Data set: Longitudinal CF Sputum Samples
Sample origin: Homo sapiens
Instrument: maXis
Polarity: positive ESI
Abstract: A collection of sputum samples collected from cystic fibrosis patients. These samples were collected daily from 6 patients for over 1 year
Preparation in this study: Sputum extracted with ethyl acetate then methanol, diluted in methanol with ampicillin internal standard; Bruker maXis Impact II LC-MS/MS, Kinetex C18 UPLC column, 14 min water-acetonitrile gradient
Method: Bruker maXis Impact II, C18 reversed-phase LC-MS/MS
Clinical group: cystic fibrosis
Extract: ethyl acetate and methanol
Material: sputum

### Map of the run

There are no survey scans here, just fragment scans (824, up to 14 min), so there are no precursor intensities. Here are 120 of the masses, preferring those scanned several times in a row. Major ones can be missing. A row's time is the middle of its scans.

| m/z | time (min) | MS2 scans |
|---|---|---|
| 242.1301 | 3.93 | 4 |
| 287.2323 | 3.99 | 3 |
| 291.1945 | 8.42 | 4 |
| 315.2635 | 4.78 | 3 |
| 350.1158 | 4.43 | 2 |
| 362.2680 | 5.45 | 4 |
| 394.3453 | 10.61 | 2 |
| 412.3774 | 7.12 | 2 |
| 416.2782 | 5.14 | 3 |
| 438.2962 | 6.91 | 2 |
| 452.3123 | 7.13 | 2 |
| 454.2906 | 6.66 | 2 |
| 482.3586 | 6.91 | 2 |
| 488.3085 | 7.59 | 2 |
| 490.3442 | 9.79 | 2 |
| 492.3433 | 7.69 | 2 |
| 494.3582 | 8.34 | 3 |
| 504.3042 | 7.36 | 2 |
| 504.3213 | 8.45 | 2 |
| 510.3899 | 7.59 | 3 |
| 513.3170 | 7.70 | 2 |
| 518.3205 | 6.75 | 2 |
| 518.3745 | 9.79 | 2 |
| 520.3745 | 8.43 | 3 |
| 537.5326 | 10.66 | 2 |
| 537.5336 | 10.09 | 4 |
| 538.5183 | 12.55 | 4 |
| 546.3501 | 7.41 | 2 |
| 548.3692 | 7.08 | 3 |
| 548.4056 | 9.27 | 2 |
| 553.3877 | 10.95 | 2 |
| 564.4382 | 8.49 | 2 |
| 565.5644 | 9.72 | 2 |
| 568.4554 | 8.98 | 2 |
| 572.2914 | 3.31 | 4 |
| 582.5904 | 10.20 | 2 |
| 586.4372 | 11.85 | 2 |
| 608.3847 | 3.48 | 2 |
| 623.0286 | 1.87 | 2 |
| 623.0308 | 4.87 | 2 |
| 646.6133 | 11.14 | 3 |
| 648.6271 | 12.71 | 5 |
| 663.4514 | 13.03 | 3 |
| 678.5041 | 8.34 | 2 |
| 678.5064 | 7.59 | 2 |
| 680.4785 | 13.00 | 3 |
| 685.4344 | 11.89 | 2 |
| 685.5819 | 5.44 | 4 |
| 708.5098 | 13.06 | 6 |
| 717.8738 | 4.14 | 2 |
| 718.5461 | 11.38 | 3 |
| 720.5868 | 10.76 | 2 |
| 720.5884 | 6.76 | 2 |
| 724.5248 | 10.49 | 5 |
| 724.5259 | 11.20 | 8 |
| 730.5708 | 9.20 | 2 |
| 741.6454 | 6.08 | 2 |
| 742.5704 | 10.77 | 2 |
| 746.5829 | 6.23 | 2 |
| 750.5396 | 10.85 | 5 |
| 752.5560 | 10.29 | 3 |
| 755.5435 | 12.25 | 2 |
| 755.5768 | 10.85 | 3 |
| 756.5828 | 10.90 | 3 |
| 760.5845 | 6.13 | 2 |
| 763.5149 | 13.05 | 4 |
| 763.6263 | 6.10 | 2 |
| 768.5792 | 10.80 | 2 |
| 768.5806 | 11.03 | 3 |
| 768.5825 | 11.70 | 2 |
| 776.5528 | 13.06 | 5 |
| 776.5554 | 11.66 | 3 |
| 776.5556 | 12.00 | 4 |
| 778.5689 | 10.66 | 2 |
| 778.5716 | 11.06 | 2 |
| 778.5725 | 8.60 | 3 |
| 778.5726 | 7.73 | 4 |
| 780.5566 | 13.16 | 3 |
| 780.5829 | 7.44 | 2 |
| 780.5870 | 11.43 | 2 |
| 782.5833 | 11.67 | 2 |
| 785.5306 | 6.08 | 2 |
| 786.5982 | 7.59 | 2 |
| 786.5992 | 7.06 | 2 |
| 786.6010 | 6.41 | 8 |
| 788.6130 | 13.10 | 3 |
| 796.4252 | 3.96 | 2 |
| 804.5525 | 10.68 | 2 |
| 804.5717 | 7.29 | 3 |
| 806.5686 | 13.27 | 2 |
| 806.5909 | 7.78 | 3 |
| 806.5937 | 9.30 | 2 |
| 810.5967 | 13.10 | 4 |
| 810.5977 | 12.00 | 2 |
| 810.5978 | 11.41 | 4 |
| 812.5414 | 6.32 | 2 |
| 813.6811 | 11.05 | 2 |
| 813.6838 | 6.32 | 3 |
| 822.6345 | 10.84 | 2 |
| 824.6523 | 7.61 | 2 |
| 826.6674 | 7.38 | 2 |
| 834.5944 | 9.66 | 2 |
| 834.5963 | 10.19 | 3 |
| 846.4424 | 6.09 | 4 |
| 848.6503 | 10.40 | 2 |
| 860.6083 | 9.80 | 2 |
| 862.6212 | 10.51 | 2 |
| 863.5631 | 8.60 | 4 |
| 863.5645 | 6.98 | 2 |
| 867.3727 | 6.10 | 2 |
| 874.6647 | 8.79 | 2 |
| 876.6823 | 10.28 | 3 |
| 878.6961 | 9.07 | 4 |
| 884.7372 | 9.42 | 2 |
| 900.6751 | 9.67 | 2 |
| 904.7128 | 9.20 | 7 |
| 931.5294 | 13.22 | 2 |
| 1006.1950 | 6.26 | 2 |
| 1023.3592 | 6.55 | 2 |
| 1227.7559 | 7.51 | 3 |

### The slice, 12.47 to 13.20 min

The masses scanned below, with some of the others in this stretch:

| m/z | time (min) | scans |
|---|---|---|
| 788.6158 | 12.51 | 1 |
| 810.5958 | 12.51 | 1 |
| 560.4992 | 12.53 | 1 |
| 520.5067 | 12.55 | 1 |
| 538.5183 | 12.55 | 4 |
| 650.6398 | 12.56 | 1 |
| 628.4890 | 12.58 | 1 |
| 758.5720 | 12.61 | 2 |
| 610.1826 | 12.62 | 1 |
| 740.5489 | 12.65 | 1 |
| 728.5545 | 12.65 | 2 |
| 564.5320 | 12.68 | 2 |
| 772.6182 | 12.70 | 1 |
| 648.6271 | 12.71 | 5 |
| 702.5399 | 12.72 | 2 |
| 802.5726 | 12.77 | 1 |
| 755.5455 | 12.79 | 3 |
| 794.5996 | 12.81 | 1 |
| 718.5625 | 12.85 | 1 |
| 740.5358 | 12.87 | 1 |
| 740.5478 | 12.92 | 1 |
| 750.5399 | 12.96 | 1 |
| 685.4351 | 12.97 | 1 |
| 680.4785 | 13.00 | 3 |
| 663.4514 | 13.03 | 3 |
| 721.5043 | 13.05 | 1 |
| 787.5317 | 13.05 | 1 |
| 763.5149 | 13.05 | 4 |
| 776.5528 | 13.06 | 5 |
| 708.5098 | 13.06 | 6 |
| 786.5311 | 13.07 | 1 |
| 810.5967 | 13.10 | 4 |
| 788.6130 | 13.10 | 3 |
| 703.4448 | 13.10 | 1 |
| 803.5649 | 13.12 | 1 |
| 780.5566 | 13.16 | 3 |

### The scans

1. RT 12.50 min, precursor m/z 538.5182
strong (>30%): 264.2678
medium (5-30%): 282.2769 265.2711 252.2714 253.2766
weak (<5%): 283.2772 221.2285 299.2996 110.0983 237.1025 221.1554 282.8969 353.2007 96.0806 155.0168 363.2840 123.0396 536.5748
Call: Cer 18:1;O2/16:0, C34H67NO3, [M+H]+; ceramide by its class-specific fragments.
Assigned peaks:
- m/z 264.2678 C18H34N+

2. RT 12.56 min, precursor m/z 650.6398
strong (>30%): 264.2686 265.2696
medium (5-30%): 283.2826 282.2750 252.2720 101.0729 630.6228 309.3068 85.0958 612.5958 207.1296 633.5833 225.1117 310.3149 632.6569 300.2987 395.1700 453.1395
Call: C42H84NO3+; most likely C42H83NO3 as [M+H]+. No structure assigned. Likely class: Sphingolipids.
Assigned peaks:
- m/z 264.2686 C18H34N+

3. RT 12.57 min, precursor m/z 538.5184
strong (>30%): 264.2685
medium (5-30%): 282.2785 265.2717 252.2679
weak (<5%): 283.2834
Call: Level 3: Cer 18:1;O2/16:0 | C34H67NO3 | [M+H]+.
Assigned peaks:
- m/z 282.2785 C18H36NO+
- m/z 264.2685 C18H34N+
- m/z 252.2679 C17H34N+

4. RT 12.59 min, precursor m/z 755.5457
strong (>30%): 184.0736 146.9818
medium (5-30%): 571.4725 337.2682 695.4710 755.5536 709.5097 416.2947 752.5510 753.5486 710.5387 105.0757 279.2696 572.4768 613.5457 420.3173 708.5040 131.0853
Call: By mass alone: 131.0853 C10H11+.

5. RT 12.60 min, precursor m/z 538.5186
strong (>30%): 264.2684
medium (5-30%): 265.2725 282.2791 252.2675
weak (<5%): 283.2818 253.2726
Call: Cer 18:1;O2/16:0, C34H67NO3, [M+H]+; ceramide by its class-specific fragments.
Assigned peaks:
- m/z 282.2791 C18H36NO+
- m/z 264.2684 C18H34N+
- m/z 252.2675 C17H34N+

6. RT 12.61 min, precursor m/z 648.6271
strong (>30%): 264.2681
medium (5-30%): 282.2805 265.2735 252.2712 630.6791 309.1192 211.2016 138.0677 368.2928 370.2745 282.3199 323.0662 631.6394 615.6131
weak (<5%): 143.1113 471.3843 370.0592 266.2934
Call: Level 3: Cer 18:1;O2/24:1 | C42H81NO3 | [M+H]+.
Assigned peaks:
- m/z 282.2805 C18H36NO+
- m/z 264.2681 C18H34N+

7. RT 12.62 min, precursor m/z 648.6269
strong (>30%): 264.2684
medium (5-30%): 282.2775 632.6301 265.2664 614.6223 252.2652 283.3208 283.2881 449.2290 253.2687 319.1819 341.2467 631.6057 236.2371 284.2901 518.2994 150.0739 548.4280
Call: [M+H]+ of Cer 18:1;O2/24:1, C42H81NO3 (rule-based lipid annotation).
Assigned peaks:
- m/z 631.6057 C42H79O3+ loss of NH3
- m/z 264.2684 C18H34N+
- m/z 236.2371 C16H30N+

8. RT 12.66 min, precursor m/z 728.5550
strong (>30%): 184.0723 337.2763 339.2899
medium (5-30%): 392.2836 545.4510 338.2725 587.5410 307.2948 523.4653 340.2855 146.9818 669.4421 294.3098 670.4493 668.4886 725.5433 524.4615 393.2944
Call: Best ion formula, uncertain: C41H79NO7P+.
Assigned peaks:
- m/z 587.5410 C39H71O3+
- m/z 340.2855 C20H38NO3+
- m/z 339.2899 C21H39O3+
- m/z 337.2763 C24H35N+•

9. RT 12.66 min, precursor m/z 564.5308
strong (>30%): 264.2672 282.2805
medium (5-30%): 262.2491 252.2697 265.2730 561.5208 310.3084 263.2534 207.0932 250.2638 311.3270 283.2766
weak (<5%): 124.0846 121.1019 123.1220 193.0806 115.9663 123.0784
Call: Lipid: Cer 18:1;O2/18:1 (C36H69NO3, [M+H]+).
Assigned peaks:
- m/z 282.2805 C18H36NO+
- m/z 264.2672 C18H34N+
- m/z 252.2697 C17H34N+
- m/z 121.1019 C9H13+

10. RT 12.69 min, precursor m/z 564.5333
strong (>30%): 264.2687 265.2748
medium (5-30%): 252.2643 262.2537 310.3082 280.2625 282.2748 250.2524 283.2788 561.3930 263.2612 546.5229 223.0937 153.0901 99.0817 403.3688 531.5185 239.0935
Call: Probably Cer 36:2;O2, C36H69NO3, as [M+H]+.
Assigned peaks:
- m/z 546.5229 C36H68NO2+ loss of H2O
- m/z 280.2625 C18H34NO+
- m/z 264.2687 C18H34N+
- m/z 262.2537 C18H32N+
- m/z 250.2524 C17H32N+
- m/z 153.0901 C9H13O2+

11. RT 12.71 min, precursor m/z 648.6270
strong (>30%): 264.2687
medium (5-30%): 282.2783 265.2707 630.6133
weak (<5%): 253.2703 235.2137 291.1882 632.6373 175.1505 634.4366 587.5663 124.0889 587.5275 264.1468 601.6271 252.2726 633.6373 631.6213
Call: ceramide; Cer 18:1;O2/24:1; C42H81NO3; [M+H]+.
Assigned peaks:
- m/z 282.2783 C18H36NO+
- m/z 264.2687 C18H34N+

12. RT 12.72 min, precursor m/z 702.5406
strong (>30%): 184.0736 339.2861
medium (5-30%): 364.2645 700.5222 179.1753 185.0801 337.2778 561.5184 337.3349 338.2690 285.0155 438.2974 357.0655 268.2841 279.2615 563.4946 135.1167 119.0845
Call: Best ion formula, uncertain: C39H77NO7P+. Likely class: Glycerophospholipids.
Assigned peaks:
- m/z 438.2974 C21H45NO6P+
- m/z 364.2645 C25H34NO+
- m/z 338.2690 C20H36NO3+
- m/z 337.2778 C24H35N+•
- m/z 185.0801 C9H13O4+
- m/z 135.1167 C10H15+

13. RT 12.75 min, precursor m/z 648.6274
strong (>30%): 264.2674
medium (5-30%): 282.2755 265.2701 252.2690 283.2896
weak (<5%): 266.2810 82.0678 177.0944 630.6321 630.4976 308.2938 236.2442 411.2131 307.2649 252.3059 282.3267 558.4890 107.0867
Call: Probably Cer 42:2;O2, C42H81NO3, as [M+H]+. A better scan would help confirm this.
Assigned peaks:
- m/z 264.2674 C18H34N+
- m/z 252.2690 C17H34N+

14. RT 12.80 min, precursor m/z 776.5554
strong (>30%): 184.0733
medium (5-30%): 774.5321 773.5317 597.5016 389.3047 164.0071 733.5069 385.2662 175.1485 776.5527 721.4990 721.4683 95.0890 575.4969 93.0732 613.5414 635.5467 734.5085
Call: Best ion formula, uncertain: C45H79NO7P+. Likely class: Glycerophospholipids.
Assigned peaks:
- m/z 776.5527 C45H79NO7P+ precursor
- m/z 734.5085 C42H73NO7P+ loss of C3H6
- m/z 733.5069 C42H72NO7P+•
- m/z 389.3047 C25H41O3+
- m/z 175.1485 C13H19+

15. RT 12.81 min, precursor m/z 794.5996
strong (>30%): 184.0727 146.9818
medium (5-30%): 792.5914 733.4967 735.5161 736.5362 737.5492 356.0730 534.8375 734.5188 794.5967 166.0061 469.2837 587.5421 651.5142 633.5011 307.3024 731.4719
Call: The ion is C46H85NO7P+. A better scan would help confirm this.

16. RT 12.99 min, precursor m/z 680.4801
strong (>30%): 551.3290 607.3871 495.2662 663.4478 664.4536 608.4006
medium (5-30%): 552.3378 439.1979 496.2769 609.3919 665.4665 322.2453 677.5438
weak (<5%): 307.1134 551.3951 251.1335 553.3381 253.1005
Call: Likely Tris(2,4-di-tert-butylphenyl)phosphate, CC(C)(C)c1ccc(OP(=O)(Oc2ccc(C(C)(C)C)cc2C(C)(C)C)Oc2ccc(C(C)(C)C)cc2C(C)(C)C)c(C(C)(C)C)c1 (C42H63O4P, [M+NH4]+). A better scan would help confirm this.
Assigned peaks:
- m/z 608.4006 C38H57O4P+•
- m/z 552.3378 C34H49O4P+•
- m/z 551.3290 C34H48O4P+
- m/z 495.2662 C30H40O4P+
- m/z 307.1134 C23H15O+
Ranked candidates for C42H63O4P [M+NH4]+:
- Tris(2,4-di-tert-butylphenyl)phosphate, CC(C)(C)c1ccc(OP(=O)(Oc2ccc(C(C)(C)C)cc2C(C)(C)C)Oc2ccc(C(C)(C)C)cc2C(C)(C)C)c(C(C)(C)C)c1, p=75%
- none of these, p=25%

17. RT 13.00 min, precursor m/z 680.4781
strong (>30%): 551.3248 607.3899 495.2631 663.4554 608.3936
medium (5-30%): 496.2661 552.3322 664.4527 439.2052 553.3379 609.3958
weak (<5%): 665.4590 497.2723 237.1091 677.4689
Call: Best ion formula, uncertain: C42H67NO4P+.

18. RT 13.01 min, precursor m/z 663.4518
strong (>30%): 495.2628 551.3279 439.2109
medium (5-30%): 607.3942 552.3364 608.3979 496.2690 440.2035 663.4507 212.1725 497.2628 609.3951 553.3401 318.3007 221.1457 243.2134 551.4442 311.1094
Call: Comes out with scan 16, and together they fit one molecule, C42H63O4P, as [M+NH4]+ there and [M+H]+ here. [M+H]+ of C42H63O4P; best candidate, uncertain: Tris(2,4-di-tert-butylphenyl)phosphate, CC(C)(C)c1ccc(OP(=O)(Oc2ccc(C(C)(C)C)cc2C(C)(C)C)Oc2ccc(C(C)(C)C)cc2C(C)(C)C)c(C(C)(C)C)c1.

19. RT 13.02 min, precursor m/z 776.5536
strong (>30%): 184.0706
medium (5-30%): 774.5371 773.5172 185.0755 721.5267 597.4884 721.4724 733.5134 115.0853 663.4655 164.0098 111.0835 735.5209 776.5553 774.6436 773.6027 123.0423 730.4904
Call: Best ion formula, uncertain: C45H79NO7P+. A better scan would help confirm this.

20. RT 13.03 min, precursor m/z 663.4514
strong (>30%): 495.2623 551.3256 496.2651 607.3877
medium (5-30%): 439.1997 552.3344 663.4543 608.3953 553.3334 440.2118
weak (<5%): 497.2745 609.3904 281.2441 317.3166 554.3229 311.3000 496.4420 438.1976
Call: Elutes with scan 16, and together they fit one molecule, C42H63O4P, as [M+NH4]+ there and [M+H]+ here. The ion is then C42H64O4P+.

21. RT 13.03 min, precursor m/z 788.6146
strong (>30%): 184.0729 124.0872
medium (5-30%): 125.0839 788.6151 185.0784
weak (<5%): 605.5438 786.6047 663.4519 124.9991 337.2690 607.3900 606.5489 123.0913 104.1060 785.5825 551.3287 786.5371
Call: Fragments are those of a phosphatidylcholine. Mass fits PC 36:1, C44H86NO8P, as [M+H]+.

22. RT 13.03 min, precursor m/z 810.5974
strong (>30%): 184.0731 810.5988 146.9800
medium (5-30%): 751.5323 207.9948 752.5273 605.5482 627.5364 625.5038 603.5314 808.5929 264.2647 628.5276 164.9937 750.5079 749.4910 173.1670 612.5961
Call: Comes out with scan 21, and together they fit one molecule, C44H86NO8P, as [M+H]+ there and [M+Na]+ here. So this ion is probably C44H86NNaO8P+.
Assigned peaks:
- m/z 628.5276 C38H71NNaO4+
- m/z 627.5364 C41H71O4+
- m/z 603.5314 C37H72NaO4+

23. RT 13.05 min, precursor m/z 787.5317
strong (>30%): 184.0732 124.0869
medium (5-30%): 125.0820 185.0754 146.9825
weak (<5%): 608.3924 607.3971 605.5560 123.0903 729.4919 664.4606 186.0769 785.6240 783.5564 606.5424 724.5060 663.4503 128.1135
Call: By mass alone: 125.0820 C5H9N4+, 124.0869 C6H10N3+.

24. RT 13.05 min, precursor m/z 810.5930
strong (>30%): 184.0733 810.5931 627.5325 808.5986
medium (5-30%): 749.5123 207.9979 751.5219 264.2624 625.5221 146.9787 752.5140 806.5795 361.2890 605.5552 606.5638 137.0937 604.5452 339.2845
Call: Appears at about the same time as scan 21, and the two masses fit one molecule, C44H86NO8P, as [M+H]+ there and [M+Na]+ here. From this scan alone: C46H85NO8P+; most likely C46H84NO8P as [M+H]+. No structure assigned. Likely class: Glycerophospholipids. A better scan would help confirm this.
Assigned peaks:
- m/z 810.5931 C46H85NO8P+ precursor
- m/z 627.5325 C41H71O4+
- m/z 606.5638 C42H72NO+
- m/z 604.5452 C35H75NO4P+
- m/z 361.2890 C27H37+

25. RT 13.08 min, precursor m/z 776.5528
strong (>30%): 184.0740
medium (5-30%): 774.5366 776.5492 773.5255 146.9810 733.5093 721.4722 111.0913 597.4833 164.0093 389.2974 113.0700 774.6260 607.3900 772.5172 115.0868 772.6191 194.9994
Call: Best ion formula, uncertain: C45H79NO7P+. A better scan would help confirm this.

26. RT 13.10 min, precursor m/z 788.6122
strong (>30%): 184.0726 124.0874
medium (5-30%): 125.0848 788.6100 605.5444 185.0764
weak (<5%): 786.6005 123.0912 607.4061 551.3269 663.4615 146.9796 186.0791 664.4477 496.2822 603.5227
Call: [M+H]+ of PC 36:1, C44H86NO8P.

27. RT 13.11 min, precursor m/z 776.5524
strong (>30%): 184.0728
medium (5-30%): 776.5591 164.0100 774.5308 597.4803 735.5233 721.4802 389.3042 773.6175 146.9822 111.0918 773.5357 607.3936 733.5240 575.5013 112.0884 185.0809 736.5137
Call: Best ion formula, uncertain: C45H79NO7P+.
Assigned peaks:
- m/z 776.5591 C45H79NO7P+ precursor
- m/z 735.5233 C42H74NO7P+•
- m/z 575.5013 C37H67O4+
- m/z 389.3042 C25H41O3+
- m/z 185.0809 C9H13O4+
- m/z 164.0100 C4H7NO4P+

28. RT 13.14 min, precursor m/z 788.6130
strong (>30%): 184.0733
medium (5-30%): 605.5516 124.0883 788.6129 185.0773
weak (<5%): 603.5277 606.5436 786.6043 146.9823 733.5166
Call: C44H87NO8P+; most likely C44H86NO8P as [M+H]+. No structure assigned. Likely class: Glycerophospholipids.
Assigned peaks:
- m/z 788.6129 C44H87NO8P+ precursor
- m/z 605.5516 C39H73O4+

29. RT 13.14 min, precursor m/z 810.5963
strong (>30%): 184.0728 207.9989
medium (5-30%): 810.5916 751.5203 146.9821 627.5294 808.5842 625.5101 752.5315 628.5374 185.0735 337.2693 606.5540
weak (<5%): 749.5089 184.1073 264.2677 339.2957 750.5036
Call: Comes out with scan 21, and together they fit one molecule, C44H86NO8P, as [M+H]+ there and [M+Na]+ here. The ion is then C44H86NNaO8P+.
Assigned peaks:
- m/z 628.5374 C35H76NNaO4P+
- m/z 207.9989 C3H8NNaO6P+
- m/z 146.9821 C2H5NaO4P+

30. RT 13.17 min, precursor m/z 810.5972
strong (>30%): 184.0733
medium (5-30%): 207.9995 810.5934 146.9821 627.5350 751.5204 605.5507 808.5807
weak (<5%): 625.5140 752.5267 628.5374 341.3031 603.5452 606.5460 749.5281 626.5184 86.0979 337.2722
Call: Appears at about the same time as scan 21, and together they fit one molecule, C44H86NO8P, as [M+H]+ there and [M+Na]+ here. The ion is then C44H86NNaO8P+.
Assigned peaks:
- m/z 810.5934 C44H86NNaO8P+ precursor
- m/z 146.9821 C2H5NaO4P+

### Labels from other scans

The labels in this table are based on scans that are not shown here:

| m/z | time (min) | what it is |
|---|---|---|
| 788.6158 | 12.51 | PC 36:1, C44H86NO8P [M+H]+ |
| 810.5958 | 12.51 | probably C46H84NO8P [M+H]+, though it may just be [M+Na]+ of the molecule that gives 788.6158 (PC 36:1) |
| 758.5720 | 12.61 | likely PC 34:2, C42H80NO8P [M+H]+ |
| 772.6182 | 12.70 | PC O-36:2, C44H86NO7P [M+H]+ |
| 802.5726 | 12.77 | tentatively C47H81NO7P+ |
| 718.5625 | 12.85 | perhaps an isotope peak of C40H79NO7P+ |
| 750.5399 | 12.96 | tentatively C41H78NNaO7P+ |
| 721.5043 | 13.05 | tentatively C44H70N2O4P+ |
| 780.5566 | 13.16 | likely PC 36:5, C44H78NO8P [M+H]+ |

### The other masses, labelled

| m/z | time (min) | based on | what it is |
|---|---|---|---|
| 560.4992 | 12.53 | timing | probably [M+Na]+ of the molecule that gives 538.5183 (Cer 18:1;O2/16:0) |
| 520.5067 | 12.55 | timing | probably [M+H-H2O]+ of the molecule that gives 538.5183 (Cer 18:1;O2/16:0) |
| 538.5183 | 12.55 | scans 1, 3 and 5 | Cer 18:1;O2/16:0, C34H67NO3 [M+H]+ |
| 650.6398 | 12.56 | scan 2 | probably C42H83NO3 [M+H]+ |
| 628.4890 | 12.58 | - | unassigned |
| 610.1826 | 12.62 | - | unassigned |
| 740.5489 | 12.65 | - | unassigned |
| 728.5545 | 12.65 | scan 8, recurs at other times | tentatively C41H79NO7P+ (perhaps background, or a peak's tail) |
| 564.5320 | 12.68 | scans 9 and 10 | Cer 18:1;O2/18:1, C36H69NO3 [M+H]+ |
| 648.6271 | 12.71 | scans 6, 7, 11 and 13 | Cer 18:1;O2/24:1, C42H81NO3 [M+H]+ |
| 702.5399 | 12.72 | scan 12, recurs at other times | tentatively C39H77NO7P+ (perhaps background, or a peak's tail) |
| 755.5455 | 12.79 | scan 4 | unassigned |
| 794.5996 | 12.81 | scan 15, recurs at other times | probably C46H85NO7P+ (perhaps background, or a peak's tail) |
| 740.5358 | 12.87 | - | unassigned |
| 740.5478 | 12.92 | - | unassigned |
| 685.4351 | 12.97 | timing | probably [M+Na]+ of the molecule that gives 680.4785 (likely Tris(2,4-di-tert-butylphenyl)phosphate), usually a lab contaminant |
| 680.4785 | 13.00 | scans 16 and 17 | likely Tris(2,4-di-tert-butylphenyl)phosphate, C42H63O4P [M+NH4]+, usually a lab contaminant |
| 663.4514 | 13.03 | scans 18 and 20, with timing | probably [M+H]+ of the molecule that gives 680.4785 (likely Tris(2,4-di-tert-butylphenyl)phosphate), usually a lab contaminant |
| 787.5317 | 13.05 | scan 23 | unassigned |
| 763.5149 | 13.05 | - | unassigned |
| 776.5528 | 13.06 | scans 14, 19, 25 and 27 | tentatively C45H79NO7P+ |
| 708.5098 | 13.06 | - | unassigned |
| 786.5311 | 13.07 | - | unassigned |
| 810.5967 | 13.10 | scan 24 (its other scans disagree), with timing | probably C46H84NO8P [M+H]+, though it may just be [M+Na]+ of the molecule that gives 788.6130 (PC 36:1) |
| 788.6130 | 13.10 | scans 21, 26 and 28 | PC 36:1, C44H86NO8P [M+H]+ |
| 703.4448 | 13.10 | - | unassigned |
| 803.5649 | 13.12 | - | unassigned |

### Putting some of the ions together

- At 12.55 min, 3 masses probably come from one molecule, Cer 18:1;O2/16:0 (C34H67NO3): 538.5183 [M+H]+, 560.4992 [M+Na]+ and 520.5067 [M+H-H2O]+.
- At 13.00 min, 3 masses probably come from one molecule, likely Tris(2,4-di-tert-butylphenyl)phosphate (C42H63O4P), usually a lab contaminant: 680.4785 [M+NH4]+, 663.4514 [M+H]+ and 685.4351 [M+Na]+.